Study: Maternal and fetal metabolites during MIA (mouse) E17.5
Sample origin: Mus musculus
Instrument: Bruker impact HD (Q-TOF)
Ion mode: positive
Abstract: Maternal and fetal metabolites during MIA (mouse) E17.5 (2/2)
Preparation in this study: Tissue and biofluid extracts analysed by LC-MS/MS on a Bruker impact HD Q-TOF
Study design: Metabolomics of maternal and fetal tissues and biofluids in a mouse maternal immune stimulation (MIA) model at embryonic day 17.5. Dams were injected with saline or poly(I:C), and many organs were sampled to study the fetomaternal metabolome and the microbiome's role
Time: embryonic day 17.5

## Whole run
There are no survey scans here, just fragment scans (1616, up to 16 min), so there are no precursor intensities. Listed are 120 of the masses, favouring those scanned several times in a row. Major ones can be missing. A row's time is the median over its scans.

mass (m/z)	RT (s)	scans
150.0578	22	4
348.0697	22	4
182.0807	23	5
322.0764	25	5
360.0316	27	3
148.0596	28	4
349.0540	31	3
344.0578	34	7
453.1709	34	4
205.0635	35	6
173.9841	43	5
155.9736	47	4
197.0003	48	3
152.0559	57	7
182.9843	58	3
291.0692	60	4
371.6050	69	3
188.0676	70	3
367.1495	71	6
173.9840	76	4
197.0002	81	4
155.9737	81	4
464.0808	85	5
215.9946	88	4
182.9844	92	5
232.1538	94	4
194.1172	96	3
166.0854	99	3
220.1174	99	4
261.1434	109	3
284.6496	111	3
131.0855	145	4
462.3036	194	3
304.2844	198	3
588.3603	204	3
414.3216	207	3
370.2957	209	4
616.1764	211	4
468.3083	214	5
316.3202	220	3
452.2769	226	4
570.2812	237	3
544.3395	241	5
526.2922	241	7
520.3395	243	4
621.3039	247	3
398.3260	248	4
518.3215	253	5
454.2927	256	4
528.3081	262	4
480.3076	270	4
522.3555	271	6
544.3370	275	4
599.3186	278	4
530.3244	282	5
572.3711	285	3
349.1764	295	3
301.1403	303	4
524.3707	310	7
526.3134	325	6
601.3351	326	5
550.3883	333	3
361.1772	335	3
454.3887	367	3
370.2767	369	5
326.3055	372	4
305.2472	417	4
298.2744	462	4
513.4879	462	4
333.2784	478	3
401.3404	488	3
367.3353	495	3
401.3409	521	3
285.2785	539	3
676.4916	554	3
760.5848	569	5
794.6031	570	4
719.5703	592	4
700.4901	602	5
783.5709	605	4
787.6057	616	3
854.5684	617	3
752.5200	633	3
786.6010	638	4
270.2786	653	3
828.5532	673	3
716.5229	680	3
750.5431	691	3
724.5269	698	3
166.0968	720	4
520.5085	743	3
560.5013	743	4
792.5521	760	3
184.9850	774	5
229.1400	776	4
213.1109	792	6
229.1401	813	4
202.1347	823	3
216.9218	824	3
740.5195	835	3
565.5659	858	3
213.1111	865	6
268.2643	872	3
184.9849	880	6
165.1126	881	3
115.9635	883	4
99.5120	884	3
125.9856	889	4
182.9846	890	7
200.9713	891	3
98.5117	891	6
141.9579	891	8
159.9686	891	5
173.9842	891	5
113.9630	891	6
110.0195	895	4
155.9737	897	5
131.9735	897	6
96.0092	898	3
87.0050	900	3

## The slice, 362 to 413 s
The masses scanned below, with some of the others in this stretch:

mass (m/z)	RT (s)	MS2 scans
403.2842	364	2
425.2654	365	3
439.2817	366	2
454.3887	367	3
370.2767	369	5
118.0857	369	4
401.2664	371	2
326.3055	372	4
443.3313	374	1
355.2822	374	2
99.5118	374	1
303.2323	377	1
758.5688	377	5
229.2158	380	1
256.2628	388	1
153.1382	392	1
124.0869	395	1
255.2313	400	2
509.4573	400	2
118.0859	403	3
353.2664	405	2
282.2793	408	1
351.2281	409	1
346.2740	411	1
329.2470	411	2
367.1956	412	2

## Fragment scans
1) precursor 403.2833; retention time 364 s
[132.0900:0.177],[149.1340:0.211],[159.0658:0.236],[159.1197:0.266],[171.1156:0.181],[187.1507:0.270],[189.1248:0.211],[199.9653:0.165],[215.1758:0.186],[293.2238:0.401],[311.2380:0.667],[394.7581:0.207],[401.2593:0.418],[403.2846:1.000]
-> Ion formula probably C25H39O4+. Some main peaks are unassigned, so the spectrum may be mixed.

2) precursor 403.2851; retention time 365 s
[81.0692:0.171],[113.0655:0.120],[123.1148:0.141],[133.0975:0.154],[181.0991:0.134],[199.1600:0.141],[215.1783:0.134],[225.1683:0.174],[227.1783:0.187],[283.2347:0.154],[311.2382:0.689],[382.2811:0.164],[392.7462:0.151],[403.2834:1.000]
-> Small ions: 81.0692 C6H9+.

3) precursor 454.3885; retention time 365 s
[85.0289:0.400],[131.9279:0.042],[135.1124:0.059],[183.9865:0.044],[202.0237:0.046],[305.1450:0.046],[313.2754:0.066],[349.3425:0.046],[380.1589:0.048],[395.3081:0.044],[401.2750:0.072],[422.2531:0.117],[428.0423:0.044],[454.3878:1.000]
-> Ion formula probably C27H52NO4+.

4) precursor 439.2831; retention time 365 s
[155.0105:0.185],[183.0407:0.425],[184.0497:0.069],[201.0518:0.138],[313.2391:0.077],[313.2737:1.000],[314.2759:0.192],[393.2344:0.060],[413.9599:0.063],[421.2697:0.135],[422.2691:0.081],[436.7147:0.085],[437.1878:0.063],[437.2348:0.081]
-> Ion formula probably C21H44O7P+. A better scan would help confirm this.
Peaks: m/z 155.0105 C3H8O5P+ | m/z 183.0407 C5H12O5P+ | m/z 201.0518 C5H14O6P+ | m/z 313.2737 C19H37O3+ (C2H7O4P lost) | m/z 421.2697 C21H42O6P+ (H2O lost)
Possible structures for C21H43O7P [M+H]+ (probability): CCCCCCCCCCCCCCCC(=O)OCC(O)COP(=O)(O)OCC, p=30% | CCCCCCCCCCCCCCCC(=O)OCC(O)COP(=O)(OC)OC, p=3% | other, p=67%

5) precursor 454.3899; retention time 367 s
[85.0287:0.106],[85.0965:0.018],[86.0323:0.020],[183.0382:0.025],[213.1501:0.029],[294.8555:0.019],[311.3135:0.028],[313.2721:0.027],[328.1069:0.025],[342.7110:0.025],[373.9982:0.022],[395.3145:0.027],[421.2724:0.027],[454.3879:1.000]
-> Ion formula probably C27H52NO4+. A better scan would help confirm this.

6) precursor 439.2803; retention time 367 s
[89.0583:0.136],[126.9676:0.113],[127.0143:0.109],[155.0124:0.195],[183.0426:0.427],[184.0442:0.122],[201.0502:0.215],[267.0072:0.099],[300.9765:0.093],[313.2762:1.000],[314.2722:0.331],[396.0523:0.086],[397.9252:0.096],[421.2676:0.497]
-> Ion formula probably C21H44O7P+. A better scan would help confirm this.

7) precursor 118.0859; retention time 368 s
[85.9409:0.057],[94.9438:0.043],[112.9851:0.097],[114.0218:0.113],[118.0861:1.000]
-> The ion is C5H12NO2+.

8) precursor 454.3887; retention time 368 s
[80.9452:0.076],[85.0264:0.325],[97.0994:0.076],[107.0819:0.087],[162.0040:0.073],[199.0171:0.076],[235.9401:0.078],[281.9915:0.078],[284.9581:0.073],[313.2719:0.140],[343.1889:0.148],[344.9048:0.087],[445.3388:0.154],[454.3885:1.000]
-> Ion formula probably C27H52NO4+. A better scan would help confirm this.

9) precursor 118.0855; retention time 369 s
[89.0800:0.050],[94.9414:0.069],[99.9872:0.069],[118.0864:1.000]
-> Ion formula probably C5H12NO2+. A better scan would help confirm this.

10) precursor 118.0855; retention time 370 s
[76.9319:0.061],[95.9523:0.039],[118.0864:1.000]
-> Ion formula probably C5H12NO2+. A better scan would help confirm this.

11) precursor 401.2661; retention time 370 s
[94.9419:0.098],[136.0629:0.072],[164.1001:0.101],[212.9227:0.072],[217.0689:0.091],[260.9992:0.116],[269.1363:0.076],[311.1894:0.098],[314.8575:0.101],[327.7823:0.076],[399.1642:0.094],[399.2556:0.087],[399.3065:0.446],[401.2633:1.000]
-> Ion formula probably C23H38NaO4+. This ion alone may not settle the call.

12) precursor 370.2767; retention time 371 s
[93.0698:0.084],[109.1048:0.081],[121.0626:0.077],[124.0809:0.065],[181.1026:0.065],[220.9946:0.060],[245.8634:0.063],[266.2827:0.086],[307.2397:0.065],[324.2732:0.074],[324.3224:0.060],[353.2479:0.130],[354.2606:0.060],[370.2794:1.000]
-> Small ions: 93.0698 C7H9+.

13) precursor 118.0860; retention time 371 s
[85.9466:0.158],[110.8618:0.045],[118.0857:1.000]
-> Ion formula probably C5H12NO2+. A better scan would help confirm this.

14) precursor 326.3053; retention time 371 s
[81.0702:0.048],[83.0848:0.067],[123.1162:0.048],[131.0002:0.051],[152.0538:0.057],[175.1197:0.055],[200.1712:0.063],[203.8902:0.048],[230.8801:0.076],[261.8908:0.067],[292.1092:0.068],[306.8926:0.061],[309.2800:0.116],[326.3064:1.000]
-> Small ions: 123.1162 C9H15+, 83.0848 C6H11+, 81.0702 C6H9+.

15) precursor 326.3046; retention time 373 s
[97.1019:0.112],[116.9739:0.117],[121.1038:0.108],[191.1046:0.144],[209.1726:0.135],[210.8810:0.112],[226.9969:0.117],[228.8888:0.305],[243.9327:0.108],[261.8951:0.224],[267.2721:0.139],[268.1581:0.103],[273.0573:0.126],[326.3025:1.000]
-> Ion formula probably C20H40NO2+. Some main peaks are unassigned, so the spectrum may be mixed.

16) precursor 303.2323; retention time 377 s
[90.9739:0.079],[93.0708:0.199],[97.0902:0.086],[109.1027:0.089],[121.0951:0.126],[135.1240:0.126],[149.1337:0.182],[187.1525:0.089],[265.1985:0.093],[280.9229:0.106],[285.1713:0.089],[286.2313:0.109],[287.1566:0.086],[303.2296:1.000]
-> Ion formula probably C20H31O2+. A better scan would help confirm this.

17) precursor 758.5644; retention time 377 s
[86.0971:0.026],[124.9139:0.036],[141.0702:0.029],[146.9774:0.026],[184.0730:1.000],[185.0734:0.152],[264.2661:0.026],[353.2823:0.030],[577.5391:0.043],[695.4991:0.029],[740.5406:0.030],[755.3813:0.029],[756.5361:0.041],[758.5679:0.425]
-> Tentatively the lipid PC 34:2 (C42H80NO8P, [M+H]+). A better scan would help confirm this.
Peaks: m/z 184.0730 C5H15NO4P+ | m/z 758.5679 C42H81NO8P+ (precursor)

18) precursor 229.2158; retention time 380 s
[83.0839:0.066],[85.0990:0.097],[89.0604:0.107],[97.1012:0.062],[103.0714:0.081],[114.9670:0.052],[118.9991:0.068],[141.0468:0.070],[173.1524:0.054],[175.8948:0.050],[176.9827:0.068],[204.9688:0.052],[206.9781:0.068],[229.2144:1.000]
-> The ion is C14H29O2+.

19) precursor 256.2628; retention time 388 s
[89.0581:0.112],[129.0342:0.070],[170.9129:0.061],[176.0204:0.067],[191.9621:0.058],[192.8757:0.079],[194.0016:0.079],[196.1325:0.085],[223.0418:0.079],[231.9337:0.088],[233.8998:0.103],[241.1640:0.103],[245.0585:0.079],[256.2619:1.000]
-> Ion formula probably C16H34NO+. A better scan would help confirm this.

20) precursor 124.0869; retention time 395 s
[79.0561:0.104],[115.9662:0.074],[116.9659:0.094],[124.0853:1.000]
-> C6H10N3+; most likely C6H9N3 as [M+H]+. No structure assigned.

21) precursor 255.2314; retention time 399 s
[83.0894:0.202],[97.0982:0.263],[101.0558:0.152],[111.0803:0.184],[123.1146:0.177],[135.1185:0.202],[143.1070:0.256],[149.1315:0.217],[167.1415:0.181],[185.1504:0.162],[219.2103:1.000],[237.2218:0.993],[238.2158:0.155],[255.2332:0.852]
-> Neutral losses: 2 H2O to 219.2103. Small ions: 111.0803 C7H11O+.

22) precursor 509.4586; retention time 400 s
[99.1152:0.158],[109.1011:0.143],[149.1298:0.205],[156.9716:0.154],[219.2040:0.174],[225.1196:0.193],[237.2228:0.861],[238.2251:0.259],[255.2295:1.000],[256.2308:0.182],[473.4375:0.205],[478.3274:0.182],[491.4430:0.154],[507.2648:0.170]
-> Neutral losses: 2 H2O to 473.4375. Small ions: 109.1011 C8H13+.

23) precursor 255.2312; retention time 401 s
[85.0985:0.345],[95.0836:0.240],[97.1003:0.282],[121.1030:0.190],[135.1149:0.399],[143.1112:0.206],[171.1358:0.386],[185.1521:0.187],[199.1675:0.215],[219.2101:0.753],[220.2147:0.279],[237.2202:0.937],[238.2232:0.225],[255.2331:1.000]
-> Neutral losses: H2O to 237.2202, 2 H2O to 219.2101, C4H8 to 199.1675. Small ions: 97.1003 C7H13+.

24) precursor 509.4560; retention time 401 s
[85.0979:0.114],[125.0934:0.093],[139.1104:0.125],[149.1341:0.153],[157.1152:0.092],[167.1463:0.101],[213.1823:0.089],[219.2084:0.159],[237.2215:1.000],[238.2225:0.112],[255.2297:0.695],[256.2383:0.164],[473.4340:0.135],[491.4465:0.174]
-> The ion is C32H61O4+. A better scan would help confirm this.

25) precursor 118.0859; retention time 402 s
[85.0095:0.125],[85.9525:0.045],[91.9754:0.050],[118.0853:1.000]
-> Ion formula probably C5H12NO2+.

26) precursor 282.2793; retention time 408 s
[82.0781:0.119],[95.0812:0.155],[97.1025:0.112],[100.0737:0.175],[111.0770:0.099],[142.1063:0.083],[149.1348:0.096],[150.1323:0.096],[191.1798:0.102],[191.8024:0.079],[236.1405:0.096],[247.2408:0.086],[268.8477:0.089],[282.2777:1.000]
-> The ion is C18H36NO+. A better scan would help confirm this.

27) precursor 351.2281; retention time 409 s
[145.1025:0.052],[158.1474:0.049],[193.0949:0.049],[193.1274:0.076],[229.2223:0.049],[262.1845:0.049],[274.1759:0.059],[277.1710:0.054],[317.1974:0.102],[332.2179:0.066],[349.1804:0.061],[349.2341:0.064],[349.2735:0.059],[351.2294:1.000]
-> The ion is C22H32NaO2+. This ion alone may not settle the call.

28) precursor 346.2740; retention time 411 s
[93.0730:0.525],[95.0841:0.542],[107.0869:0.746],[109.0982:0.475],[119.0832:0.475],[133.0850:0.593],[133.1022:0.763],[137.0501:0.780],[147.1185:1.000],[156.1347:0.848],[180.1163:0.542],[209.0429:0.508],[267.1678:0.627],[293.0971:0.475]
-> Ion formula probably C22H36NO2+. This ion alone may not settle the call. Some main peaks are unassigned, so the spectrum may be mixed.

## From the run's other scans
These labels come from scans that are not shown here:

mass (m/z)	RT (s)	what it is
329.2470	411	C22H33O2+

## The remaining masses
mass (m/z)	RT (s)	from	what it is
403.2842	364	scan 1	tentatively C25H39O4+ (the spectrum may be mixed)
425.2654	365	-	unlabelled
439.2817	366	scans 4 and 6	tentatively C21H44O7P+
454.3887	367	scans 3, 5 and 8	tentatively C27H52NO4+
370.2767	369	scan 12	unlabelled
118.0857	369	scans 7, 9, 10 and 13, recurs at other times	probably C5H12NO2+ (perhaps background, or a peak's tail)
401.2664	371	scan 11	tentatively C23H38NaO4+
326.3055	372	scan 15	tentatively C20H40NO2+ (the spectrum may be mixed)
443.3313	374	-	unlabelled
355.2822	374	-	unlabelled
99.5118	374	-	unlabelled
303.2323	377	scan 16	tentatively C20H31O2+
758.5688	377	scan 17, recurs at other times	tentatively PC 34:2, C42H80NO8P [M+H]+ (perhaps background, or a peak's tail)
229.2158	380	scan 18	probably C14H29O2+
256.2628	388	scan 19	tentatively C16H34NO+
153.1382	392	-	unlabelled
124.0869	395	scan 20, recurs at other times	probably C6H9N3 [M+H]+ (perhaps background, or a peak's tail)
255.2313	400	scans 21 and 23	unlabelled
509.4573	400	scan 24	probably C32H61O4+
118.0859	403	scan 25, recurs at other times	tentatively C5H12NO2+ (perhaps background, or a peak's tail)
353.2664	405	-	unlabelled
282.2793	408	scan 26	probably C18H36NO+
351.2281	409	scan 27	probably C22H32NaO2+
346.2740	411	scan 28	tentatively C22H36NO2+ (the spectrum may be mixed)
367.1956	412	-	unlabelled